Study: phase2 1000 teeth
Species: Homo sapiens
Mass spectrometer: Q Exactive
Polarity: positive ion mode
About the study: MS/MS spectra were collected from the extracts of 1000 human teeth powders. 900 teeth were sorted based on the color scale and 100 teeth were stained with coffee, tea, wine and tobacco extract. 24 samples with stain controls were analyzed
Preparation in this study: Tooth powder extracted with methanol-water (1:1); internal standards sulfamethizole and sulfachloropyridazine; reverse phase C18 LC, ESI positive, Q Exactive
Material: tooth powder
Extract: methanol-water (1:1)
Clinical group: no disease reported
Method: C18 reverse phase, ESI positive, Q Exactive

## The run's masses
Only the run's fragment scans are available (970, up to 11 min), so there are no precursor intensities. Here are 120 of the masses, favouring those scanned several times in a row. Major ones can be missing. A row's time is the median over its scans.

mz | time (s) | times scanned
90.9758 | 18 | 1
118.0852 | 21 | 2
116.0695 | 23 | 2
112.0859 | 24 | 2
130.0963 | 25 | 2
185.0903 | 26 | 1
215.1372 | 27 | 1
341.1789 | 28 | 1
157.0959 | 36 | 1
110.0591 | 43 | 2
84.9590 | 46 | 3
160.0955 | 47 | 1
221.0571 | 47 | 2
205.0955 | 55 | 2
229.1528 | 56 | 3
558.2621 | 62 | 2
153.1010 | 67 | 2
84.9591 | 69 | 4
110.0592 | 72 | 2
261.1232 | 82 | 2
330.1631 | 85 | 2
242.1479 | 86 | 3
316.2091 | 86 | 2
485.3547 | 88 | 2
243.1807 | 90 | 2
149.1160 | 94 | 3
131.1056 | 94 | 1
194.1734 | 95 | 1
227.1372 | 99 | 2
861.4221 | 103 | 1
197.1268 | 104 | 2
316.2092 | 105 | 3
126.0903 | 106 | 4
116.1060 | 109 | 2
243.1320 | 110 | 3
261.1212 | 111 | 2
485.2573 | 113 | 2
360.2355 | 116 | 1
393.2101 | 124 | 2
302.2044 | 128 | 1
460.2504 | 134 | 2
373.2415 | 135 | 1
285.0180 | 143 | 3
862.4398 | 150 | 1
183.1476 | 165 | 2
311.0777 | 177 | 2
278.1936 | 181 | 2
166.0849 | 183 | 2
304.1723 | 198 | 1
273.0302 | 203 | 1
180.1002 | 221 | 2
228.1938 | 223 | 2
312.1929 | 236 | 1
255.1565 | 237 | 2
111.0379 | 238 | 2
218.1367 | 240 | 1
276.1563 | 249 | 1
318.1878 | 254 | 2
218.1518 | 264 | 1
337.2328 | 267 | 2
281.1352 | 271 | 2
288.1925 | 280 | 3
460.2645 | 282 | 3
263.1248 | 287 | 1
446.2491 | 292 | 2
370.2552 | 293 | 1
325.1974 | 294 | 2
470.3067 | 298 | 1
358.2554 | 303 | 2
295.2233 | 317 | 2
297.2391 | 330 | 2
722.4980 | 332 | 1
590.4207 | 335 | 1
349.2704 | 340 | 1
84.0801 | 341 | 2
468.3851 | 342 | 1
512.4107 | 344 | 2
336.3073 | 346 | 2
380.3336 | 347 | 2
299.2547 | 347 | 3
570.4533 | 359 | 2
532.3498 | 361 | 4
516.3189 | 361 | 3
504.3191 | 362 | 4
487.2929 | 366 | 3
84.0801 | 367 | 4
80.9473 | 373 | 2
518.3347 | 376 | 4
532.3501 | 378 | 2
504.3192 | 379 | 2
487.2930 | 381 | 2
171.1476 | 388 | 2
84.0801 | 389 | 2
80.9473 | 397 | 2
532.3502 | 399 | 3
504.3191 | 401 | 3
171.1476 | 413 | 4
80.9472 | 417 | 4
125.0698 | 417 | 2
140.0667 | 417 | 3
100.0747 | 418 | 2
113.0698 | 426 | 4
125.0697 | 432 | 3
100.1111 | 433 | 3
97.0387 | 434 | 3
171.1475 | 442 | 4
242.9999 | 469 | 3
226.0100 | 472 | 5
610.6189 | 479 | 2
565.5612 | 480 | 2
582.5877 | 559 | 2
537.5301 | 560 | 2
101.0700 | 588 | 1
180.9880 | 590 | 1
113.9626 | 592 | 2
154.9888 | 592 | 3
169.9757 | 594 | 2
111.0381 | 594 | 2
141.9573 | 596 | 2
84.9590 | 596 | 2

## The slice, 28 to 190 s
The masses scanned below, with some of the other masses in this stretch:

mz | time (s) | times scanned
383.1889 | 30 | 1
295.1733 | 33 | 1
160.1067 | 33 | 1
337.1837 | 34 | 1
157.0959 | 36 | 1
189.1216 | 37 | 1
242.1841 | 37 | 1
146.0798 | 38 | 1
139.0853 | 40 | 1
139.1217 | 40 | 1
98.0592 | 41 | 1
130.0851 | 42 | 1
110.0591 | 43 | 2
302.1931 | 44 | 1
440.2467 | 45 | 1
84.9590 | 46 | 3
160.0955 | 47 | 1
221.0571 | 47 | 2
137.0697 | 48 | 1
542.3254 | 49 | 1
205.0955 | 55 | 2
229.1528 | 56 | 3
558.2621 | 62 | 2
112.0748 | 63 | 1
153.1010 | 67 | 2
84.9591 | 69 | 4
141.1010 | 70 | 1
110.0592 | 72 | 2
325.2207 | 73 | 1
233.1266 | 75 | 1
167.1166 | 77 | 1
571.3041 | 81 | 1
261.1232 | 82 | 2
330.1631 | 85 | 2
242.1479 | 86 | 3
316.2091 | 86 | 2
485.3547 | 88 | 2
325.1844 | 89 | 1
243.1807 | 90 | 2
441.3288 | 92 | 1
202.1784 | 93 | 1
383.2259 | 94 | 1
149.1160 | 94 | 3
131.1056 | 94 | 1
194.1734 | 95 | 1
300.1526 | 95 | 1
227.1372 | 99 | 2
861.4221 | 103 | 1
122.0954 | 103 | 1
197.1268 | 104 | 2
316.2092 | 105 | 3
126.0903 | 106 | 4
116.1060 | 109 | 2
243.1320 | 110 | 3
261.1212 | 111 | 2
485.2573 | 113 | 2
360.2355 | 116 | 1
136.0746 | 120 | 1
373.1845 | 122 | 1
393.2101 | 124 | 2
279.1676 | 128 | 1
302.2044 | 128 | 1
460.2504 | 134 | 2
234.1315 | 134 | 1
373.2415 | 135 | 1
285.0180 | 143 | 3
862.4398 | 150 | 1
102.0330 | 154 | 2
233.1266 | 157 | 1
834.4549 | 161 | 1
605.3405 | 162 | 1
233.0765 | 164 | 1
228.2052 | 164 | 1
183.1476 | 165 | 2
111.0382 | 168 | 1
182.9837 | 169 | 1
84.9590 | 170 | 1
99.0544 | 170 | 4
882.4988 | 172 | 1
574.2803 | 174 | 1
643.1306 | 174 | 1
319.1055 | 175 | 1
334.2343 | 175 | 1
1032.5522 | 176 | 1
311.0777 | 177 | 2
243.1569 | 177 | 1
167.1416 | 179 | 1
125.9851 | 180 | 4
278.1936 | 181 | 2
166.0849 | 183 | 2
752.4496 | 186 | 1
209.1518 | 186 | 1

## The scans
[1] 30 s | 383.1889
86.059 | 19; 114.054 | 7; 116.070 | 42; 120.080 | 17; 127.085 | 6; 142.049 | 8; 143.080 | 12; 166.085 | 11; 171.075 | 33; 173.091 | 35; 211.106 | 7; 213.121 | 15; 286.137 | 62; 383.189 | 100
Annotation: C17H27N4O6+; most likely C17H26N4O6 as [M+H]+. No structure assigned. Likely class: Carboxylic acids and derivatives.
Peak assignments: m/z 383.189 precursor; m/z 286.137 C12H20N3O5+; m/z 213.121 C10H17N2O3+; m/z 211.106 C10H15N2O3+; m/z 173.091 C7H13N2O3+; m/z 171.075 C7H11N2O3+; m/z 166.085 C9H12NO2+; m/z 143.080 C6H11N2O2+; m/z 142.049 C6H8NO3+; m/z 127.085 C6H11N2O+; m/z 120.080 C8H10N+; m/z 116.070 C5H10NO2+; m/z 114.054 C5H8NO2+; m/z 86.059 C4H8NO+
Possible structures for C17H26N4O6 [M+H]+ (probability): O=C(O)C1CCCN1C(=O)CNC(=O)C1CC(O)CN1C(=O)C1CCCN1 (in silico) 0.22; something else 0.78

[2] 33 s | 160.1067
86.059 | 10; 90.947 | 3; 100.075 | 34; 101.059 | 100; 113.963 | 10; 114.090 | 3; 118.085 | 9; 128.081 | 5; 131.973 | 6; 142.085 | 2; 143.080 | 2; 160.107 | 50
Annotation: C6H14N3O2+; most likely C6H13N3O2 as [M+H]+. No structure assigned. Likely class: Carboxylic acids and derivatives.
Peak assignments: m/z 160.107 precursor; m/z 128.081 C5H10N3O+; m/z 118.085 C5H12NO2+; m/z 101.059 C5H9O2+; m/z 100.075 C5H10NO+; m/z 86.059 C4H8NO+
Possible structures for C6H13N3O2 [M+H]+ (probability): Guanidinobutyric acid methyl ester, COC(=O)CCCNC(=N)N 0.38; delta-guanidinovaleric acid, N=C(N)NCCCCC(=O)O 0.07; something else 0.55

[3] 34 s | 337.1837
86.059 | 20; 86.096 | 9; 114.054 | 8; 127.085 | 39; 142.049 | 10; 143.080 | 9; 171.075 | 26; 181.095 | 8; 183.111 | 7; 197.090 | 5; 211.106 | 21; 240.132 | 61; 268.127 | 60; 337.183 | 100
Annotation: C16H25N4O4+; most likely C16H24N4O4 as [M+H]+. No structure assigned. Likely class: Carboxylic acids and derivatives.
Peak assignments: m/z 337.183 precursor; m/z 268.127 C12H18N3O4+; m/z 240.132 C11H18N3O3+; m/z 211.106 C10H15N2O3+; m/z 197.090 C9H13N2O3+; m/z 183.111 C9H15N2O2+; m/z 181.095 C9H13N2O2+; m/z 171.075 C7H11N2O3+; m/z 143.080 C6H11N2O2+; m/z 142.049 C6H8NO3+; m/z 127.085 C6H11N2O+; m/z 114.054 C5H8NO2+; m/z 86.096 C5H12N+; m/z 86.059 C4H8NO+

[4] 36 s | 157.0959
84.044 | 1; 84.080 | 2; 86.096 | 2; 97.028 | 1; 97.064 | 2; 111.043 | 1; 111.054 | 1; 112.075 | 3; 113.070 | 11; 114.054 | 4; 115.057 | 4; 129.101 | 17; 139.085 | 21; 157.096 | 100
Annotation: Ion formula C7H13N2O2+; adduct and structure open.
Peak assignments: m/z 157.096 precursor; m/z 139.085 C7H11N2O+; m/z 129.101 C6H13N2O+; m/z 114.054 C5H8NO2+; m/z 113.070 C5H9N2O+; m/z 112.075 C6H10NO+; m/z 111.054 C5H7N2O+; m/z 111.043 C6H7O2+; m/z 97.064 C6H9O+; m/z 97.028 C5H5O2+; m/z 86.096 C5H12N+; m/z 84.080 C5H10N+; m/z 84.044 C4H6NO+

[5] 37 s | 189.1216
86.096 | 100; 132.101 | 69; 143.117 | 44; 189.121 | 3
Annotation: C8H17N2O3+; most likely C8H16N2O3 as [M+H]+. No structure assigned. Likely class: Carboxylic acids and derivatives.
Peak assignments: m/z 189.121 precursor; m/z 143.117 C7H15N2O+; m/z 132.101 C6H14NO2+; m/z 86.096 C5H12N+
Possible structures for C8H16N2O3 [M+H]+ (probability): Gly-Ile, CCC(C)C(NC(=O)CN)C(=O)O 0.16; Gly-Leu, CC(C)CC(NC(=O)CN)C(=O)O 0.12; something else 0.72

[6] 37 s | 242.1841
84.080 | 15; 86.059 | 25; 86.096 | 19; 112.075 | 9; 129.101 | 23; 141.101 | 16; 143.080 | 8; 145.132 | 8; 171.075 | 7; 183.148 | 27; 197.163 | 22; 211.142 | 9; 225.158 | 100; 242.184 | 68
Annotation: C12H24N3O2+; most likely C12H23N3O2 as [M+H]+. No structure assigned.
Peak assignments: m/z 242.184 precursor; m/z 225.158 C12H21N2O2+; m/z 211.142 C11H19N2O2+; m/z 197.163 C11H21N2O+; m/z 183.148 C10H19N2O+; m/z 145.132 C7H17N2O+; m/z 143.080 C6H11N2O2+; m/z 141.101 C7H13N2O+; m/z 129.101 C6H13N2O+; m/z 112.075 C6H10NO+; m/z 86.096 C5H12N+; m/z 86.059 C4H8NO+; m/z 84.080 C5H10N+
Possible structures for C12H23N3O2 [M+H]+ (probability): 3-(4-aminobutyl)-6-(2-methylpropyl)piperazine-2,5-dione, CC(C)CC1NC(=O)C(CCCCN)NC1=O 0.25; something else 0.75

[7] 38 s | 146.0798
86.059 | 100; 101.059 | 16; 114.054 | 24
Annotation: C6H12NO3+; most likely C6H11NO3 as [M+H]+. No structure assigned.
Peak assignments: m/z 114.054 C5H8NO2+; m/z 101.059 C5H9O2+; m/z 86.059 C4H8NO+

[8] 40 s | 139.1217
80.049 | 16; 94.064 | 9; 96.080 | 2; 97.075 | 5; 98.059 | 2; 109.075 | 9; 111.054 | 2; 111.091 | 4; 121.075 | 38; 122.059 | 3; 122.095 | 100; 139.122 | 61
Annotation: Ion formula C8H15N2+; adduct and structure open.
Peak assignments: m/z 139.122 precursor; m/z 122.095 C8H12N+; m/z 111.091 C6H11N2+; m/z 109.075 C6H9N2+; m/z 97.075 C5H9N2+; m/z 94.064 C6H8N+; m/z 80.049 C5H6N+

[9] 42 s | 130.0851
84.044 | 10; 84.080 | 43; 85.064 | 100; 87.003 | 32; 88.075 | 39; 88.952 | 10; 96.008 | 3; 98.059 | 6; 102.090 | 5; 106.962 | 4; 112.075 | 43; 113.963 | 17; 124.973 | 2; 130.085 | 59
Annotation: C6H12NO2+; most likely C6H11NO2 as [M+H]+. No structure assigned.
Peak assignments: m/z 130.085 precursor; m/z 112.075 C6H10NO+; m/z 102.090 C5H12NO+; m/z 98.059 C5H8NO+; m/z 88.075 C4H10NO+; m/z 85.064 C5H9O+; m/z 84.080 C5H10N+; m/z 84.044 C4H6NO+

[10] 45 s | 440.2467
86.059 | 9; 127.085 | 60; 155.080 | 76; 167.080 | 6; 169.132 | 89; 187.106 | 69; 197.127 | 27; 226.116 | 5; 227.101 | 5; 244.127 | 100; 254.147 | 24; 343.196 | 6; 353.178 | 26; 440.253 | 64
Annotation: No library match. Tentative formulas, best first: C20H34N5O6+ 0.66. Top candidate: [M+H]+ of C20H33N5O6. If C20H34N5O6+: assigned ions: 353.178 C16H25N4O5+, 254.147 C12H20N3O3+, 244.127 C10H18N3O4+, 227.101 C10H15N2O4+, 226.116 C10H16N3O3+, 197.127 C10H17N2O2+, 187.106 C8H15N2O3+, 169.132 C9H17N2O+, 167.080 C8H11N2O2+, 155.080 C7H11N2O2+, 127.085 C6H11N2O+, 86.059 C4H8NO+.

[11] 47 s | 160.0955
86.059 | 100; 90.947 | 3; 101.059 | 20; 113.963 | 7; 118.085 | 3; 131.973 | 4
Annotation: C7H13NO3, seen as [M+H]+. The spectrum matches C2:0 N-Acyl 5-aminovaleric acid, CC(=O)NCCCCC(=O)O (MSI level 2). (Fatty Acyls).
Peak assignments: m/z 118.085 C5H12NO2+; m/z 101.059 C5H9O2+; m/z 86.059 C4H8NO+

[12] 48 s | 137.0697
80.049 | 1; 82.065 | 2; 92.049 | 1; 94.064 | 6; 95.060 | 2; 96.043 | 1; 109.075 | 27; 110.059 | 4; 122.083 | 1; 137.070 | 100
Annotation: Ion formula C7H9N2O+; adduct and structure open.
Peak assignments: m/z 137.070 precursor; m/z 110.059 C6H8NO+; m/z 109.075 C6H9N2+; m/z 96.043 C5H6NO+; m/z 95.060 C5H7N2+; m/z 94.064 C6H8N+; m/z 82.065 C5H8N+; m/z 80.049 C5H6N+

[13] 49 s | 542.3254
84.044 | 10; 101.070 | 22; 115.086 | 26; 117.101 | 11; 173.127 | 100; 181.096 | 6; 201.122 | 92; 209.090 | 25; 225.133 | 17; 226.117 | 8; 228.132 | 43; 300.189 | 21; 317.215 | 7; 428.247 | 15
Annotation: Tentative composition C24H44N7O7+.
Peak assignments: m/z 428.247 C19H34N5O6+; m/z 317.215 C14H29N4O4+; m/z 300.189 C14H26N3O4+; m/z 228.132 C10H18N3O3+; m/z 226.117 C10H16N3O3+; m/z 225.133 C10H17N4O2+; m/z 209.090 C10H13N2O3+; m/z 201.122 C9H17N2O3+; m/z 181.096 C9H13N2O2+; m/z 173.127 C8H17N2O2+; m/z 117.101 C5H13N2O+; m/z 115.086 C5H11N2O+; m/z 101.070 C4H9N2O+; m/z 84.044 C4H6NO+

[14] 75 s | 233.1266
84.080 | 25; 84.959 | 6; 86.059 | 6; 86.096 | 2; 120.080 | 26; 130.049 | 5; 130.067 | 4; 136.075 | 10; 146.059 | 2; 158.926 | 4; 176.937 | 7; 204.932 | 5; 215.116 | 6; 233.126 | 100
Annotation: Tentative composition C13H17N2O2+. Likely class: Carboxylic acids and derivatives.
Peak assignments: m/z 233.126 precursor; m/z 215.116 C13H15N2O+; m/z 146.059 C9H8NO+; m/z 136.075 C8H10NO+; m/z 120.080 C8H10N+; m/z 86.096 C5H12N+; m/z 86.059 C4H8NO+; m/z 84.080 C5H10N+

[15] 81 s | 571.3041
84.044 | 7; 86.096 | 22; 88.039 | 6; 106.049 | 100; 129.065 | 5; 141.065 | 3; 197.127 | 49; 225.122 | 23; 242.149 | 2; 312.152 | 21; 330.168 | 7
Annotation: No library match. No confident formula. By mass alone: 106.049 C3H8NO3+, 88.039 C3H6NO2+, 86.096 C5H12N+, 84.044 C4H6NO+.

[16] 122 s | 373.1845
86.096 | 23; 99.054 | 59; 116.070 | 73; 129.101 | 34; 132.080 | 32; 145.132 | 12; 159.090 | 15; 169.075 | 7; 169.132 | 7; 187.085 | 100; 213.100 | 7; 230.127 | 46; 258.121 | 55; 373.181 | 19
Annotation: Likely CC(N)C(=O)NC(Cc1c[nH]c2ccccc12)C(=O)N1CCCC1C(=O)O or a close isomer (C19H24N4O4, [M+H]+). Likely class: Carboxylic acids and derivatives.
Peak assignments: m/z 373.181 precursor; m/z 258.121 C14H16N3O2+; m/z 230.127 C13H16N3O+; m/z 213.100 C13H13N2O+; m/z 187.085 C11H11N2O+; m/z 169.132 C9H17N2O+; m/z 169.075 C11H9N2+; m/z 159.090 C10H11N2+; m/z 145.132 C7H17N2O+; m/z 132.080 C9H10N+; m/z 129.101 C6H13N2O+; m/z 116.070 C5H10NO2+; m/z 99.054 C4H7N2O+; m/z 86.096 C5H12N+

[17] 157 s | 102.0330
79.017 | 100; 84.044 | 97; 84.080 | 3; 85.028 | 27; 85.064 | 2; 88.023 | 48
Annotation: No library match. No confident formula.

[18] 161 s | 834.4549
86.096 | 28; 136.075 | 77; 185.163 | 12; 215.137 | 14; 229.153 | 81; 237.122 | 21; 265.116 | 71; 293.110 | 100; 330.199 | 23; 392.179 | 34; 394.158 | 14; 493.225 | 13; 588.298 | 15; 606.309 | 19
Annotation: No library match. No confident formula. By mass alone: 136.075 C8H10NO+, 86.096 C5H12N+.

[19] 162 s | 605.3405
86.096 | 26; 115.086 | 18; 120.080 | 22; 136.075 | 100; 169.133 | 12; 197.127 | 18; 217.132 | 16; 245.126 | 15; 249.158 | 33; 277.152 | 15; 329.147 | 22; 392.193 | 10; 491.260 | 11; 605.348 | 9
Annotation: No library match. No confident formula. By mass alone: 169.133 C9H17N2O+, 136.075 C8H10NO+, 120.080 C8H10N+, 115.086 C5H11N2O+, 86.096 C5H12N+.

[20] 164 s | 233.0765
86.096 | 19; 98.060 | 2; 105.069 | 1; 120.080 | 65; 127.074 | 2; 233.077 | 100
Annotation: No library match. Tentative formulas, best first: C9H17N2OS2+ 0.16.

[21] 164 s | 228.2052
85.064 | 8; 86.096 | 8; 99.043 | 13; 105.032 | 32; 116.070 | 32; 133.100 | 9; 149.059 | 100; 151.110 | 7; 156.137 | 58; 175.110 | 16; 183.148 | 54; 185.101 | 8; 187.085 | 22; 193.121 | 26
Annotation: Tentative composition C12H26N3O+. A better scan would help confirm this.

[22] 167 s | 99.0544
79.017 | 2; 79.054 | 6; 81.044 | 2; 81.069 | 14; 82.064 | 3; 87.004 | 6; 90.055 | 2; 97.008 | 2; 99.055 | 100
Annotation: C4H7N2O+; most likely C4H6N2O as [M+H]+. No structure assigned.

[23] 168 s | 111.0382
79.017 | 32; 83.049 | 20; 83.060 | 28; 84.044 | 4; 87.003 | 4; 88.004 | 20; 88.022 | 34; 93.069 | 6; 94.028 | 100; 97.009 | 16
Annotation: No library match. No confident formula.

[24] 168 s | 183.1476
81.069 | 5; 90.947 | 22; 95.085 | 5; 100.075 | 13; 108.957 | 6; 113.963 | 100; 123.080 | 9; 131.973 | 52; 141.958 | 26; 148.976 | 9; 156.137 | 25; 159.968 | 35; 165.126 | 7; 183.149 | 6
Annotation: Tentative composition C10H19N2O+. A better scan would help confirm this. Some main peaks are unassigned, so the spectrum may be mixed.

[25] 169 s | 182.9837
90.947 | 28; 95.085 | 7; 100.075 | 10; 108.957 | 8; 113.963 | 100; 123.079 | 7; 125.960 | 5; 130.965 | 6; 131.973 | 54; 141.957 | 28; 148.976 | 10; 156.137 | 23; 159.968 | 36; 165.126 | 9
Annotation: Likely inorganic or metal-containing ion.

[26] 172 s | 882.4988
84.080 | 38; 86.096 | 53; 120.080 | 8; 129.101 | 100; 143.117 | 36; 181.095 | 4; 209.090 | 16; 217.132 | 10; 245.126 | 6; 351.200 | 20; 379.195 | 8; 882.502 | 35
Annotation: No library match. No confident formula. By mass alone: 143.117 C7H15N2O+, 129.101 C6H13N2O+, 120.080 C8H10N+, 86.096 C5H12N+, 84.080 C5H10N+.

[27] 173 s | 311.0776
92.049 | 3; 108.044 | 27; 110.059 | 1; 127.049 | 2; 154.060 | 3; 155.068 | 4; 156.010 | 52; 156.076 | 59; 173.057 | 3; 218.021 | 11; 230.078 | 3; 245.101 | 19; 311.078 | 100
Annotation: [M+H]+ of C12H14N4O4S, probably Sulfadimethoxine, COc1cc(NS(=O)(=O)c2ccc(N)cc2)nc(OC)n1. Likely class: Benzene and substituted derivatives.
Peak assignments: m/z 311.078 precursor; m/z 245.101 C12H13N4O2+; m/z 218.021 C6H8N3O4S+; m/z 156.076 C6H10N3O2+; m/z 156.010 C6H6NO2S+; m/z 154.060 C6H8N3O2+; m/z 108.044 C6H6NO+; m/z 92.049 C6H6N+
Possible structures for C12H14N4O4S [M+H]+ (probability): Sulfadimethoxine, COc1cc(NS(=O)(=O)c2ccc(N)cc2)nc(OC)n1 0.79; sulphamoprine, COc1cc(OC)nc(NS(=O)(=O)c2ccc(N)cc2)n1 0.09; Sulfadoxine, COc1ncnc(NS(=O)(=O)c2ccc(N)cc2)c1OC 0.05; something else 0.07

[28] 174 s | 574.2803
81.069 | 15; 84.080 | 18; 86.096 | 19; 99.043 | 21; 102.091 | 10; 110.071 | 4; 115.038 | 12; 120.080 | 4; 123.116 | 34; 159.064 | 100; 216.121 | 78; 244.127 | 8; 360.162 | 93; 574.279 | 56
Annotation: Tentative composition C27H44NO12+.
Peak assignments: m/z 574.279 precursor; m/z 360.162 C16H26NO8+; m/z 216.121 C10H18NO4+; m/z 159.064 C7H11O4+; m/z 123.116 C9H15+; m/z 120.080 C8H10N+; m/z 115.038 C5H7O3+; m/z 102.091 C5H12NO+; m/z 99.043 C5H7O2+; m/z 86.096 C5H12N+; m/z 84.080 C5H10N+; m/z 81.069 C6H9+

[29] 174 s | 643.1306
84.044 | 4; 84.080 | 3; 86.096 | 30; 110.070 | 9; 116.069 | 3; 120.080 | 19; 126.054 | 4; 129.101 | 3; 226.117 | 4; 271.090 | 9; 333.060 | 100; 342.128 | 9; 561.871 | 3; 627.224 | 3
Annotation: Elutes with scan 27, and the two masses fit one molecule, C12H14N4O4S, as [M+H]+ there and [2M+Na]+ here. [2M+Na]+ of C12H14N4O4S; a weak lead is Sulfadimethoxine, COc1cc(NS(=O)(=O)c2ccc(N)cc2)nc(OC)n1 or something close to it. This ion alone may not settle the call.
Peak assignments: m/z 120.080 C8H10N+; m/z 110.070 C5H8N3+; m/z 86.096 C5H12N+

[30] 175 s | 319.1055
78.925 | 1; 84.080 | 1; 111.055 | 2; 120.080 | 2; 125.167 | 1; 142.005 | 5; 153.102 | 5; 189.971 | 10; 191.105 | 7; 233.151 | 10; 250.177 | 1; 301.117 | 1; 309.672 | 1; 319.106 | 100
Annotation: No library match. No confident formula. By mass alone: 153.102 C8H13N2O+, 120.080 C8H10N+, 111.055 C5H7N2O+, 84.080 C5H10N+.

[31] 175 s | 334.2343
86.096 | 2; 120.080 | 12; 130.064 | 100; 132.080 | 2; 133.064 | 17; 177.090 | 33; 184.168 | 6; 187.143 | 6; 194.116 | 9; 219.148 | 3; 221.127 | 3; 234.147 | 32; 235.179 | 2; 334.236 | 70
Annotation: C20H32NO3+; most likely C20H31NO3 as [M+H]+. No structure assigned. Likely class: Benzene and substituted derivatives.
Peak assignments: m/z 334.236 precursor; m/z 234.147 C14H20NO2+; m/z 194.116 C11H16NO2+; m/z 184.168 C11H22NO+; m/z 177.090 C11H13O2+; m/z 133.064 C9H9O+; m/z 130.064 C9H8N+; m/z 120.080 C8H10N+

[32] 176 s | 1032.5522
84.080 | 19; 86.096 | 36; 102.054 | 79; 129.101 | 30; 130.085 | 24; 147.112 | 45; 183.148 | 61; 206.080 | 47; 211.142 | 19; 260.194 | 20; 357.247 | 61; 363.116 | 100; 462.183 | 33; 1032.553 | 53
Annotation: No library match. No confident formula. By mass alone: 147.112 C6H15N2O2+, 130.085 C6H12NO2+, 129.101 C6H13N2O+, 102.054 C4H8NO2+, 86.096 C5H12N+, 84.080 C5H10N+.

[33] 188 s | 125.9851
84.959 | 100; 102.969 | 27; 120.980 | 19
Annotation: Reads as calcium adduct ion (CaC3H4NO2+).

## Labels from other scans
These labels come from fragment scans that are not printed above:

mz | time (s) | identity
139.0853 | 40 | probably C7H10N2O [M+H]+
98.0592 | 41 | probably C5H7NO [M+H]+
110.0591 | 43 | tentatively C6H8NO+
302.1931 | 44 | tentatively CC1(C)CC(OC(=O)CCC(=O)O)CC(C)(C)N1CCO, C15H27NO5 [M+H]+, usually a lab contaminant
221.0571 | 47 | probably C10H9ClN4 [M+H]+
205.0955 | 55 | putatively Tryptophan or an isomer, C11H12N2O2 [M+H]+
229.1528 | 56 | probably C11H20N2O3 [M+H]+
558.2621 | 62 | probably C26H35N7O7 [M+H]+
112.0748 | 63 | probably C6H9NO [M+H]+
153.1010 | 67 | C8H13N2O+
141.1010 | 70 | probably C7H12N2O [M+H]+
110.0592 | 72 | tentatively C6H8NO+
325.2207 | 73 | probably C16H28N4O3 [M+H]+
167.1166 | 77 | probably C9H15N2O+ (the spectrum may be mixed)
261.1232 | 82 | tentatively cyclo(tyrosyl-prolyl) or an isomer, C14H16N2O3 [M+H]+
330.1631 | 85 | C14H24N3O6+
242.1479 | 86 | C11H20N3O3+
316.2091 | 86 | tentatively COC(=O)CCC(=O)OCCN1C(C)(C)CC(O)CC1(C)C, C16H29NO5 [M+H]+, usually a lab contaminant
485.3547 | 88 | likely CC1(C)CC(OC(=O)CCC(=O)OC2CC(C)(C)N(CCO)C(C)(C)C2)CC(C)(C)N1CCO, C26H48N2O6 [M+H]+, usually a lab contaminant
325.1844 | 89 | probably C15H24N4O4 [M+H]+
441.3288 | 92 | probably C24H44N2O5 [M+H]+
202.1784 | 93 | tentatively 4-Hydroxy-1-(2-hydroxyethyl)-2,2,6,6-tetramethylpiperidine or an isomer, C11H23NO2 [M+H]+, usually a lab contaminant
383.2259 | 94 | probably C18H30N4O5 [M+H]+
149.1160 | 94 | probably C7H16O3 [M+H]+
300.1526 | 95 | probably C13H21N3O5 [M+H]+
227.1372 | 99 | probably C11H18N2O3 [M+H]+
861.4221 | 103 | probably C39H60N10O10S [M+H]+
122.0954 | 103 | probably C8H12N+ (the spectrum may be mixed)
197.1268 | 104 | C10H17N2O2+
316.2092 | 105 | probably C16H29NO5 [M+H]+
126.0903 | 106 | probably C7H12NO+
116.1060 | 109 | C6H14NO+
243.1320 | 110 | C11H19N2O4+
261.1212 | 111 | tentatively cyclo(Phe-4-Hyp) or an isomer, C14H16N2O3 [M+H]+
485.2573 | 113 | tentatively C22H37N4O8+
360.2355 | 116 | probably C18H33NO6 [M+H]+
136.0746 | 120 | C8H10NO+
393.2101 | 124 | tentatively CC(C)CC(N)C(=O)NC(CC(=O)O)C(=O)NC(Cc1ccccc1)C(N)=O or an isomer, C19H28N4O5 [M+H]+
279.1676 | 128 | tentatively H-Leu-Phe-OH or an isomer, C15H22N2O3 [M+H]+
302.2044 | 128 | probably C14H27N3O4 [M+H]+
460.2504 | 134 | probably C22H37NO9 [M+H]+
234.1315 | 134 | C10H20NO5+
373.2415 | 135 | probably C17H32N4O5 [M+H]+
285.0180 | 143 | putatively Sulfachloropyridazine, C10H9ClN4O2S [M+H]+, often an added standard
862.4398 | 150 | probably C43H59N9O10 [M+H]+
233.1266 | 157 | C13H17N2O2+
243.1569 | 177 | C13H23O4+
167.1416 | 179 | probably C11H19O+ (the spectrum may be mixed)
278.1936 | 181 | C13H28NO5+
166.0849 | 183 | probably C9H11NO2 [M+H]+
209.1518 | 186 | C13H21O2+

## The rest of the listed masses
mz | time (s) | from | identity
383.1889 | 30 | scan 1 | probably C17H26N4O6 [M+H]+
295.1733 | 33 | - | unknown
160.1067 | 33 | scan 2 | probably C6H13N3O2 [M+H]+
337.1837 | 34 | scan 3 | probably C16H24N4O4 [M+H]+
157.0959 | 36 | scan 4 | C7H13N2O2+
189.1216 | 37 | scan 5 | probably C8H16N2O3 [M+H]+
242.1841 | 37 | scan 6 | probably C12H23N3O2 [M+H]+
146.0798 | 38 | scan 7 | probably C6H11NO3 [M+H]+
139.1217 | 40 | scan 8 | C8H15N2+
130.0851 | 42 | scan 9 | probably C6H11NO2 [M+H]+
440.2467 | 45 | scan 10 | unknown
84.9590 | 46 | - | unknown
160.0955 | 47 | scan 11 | putatively C2:0 N-Acyl 5-aminovaleric acid, C7H13NO3 [M+H]+
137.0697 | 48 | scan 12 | C7H9N2O+
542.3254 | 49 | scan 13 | tentatively C24H44N7O7+
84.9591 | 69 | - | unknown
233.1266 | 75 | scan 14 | tentatively C13H17N2O2+
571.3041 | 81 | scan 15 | unknown
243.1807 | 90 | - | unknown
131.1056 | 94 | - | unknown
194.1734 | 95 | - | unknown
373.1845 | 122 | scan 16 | likely CC(N)C(=O)NC(Cc1c[nH]c2ccccc12)C(=O)N1CCCC1C(=O)O or an isomer, C19H24N4O4 [M+H]+
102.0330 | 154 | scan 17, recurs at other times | unknown (perhaps background, or a peak's tail)
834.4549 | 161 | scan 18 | unknown
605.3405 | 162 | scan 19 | unknown
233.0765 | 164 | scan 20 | unknown
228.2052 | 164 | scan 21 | tentatively C12H26N3O+
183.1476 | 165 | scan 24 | tentatively C10H19N2O+ (the spectrum may be mixed)
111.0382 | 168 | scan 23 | unknown
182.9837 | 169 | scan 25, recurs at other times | probably an inorganic or metal-containing ion (perhaps background, or a peak's tail)
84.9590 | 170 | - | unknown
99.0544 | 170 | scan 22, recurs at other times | probably C4H6N2O [M+H]+ (perhaps background, or a peak's tail)
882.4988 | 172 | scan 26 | unknown
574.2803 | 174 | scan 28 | tentatively C27H44NO12+
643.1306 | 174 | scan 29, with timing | probably [2M+Na]+ of the molecule that gives 311.0777 (likely Sulfadimethoxine), often an added standard
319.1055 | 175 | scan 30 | unknown
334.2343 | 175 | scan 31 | probably C20H31NO3 [M+H]+
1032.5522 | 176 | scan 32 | unknown
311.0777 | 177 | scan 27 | likely Sulfadimethoxine, C12H14N4O4S [M+H]+, often an added standard
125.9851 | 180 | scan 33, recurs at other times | probably a calcium adduct ion (perhaps background, or a peak's tail)
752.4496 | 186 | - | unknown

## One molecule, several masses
- At 177 s, 2 masses probably come from one molecule, likely Sulfadimethoxine (C12H14N4O4S), often an added standard: 311.0777 [M+H]+ and 643.1306 [2M+Na]+.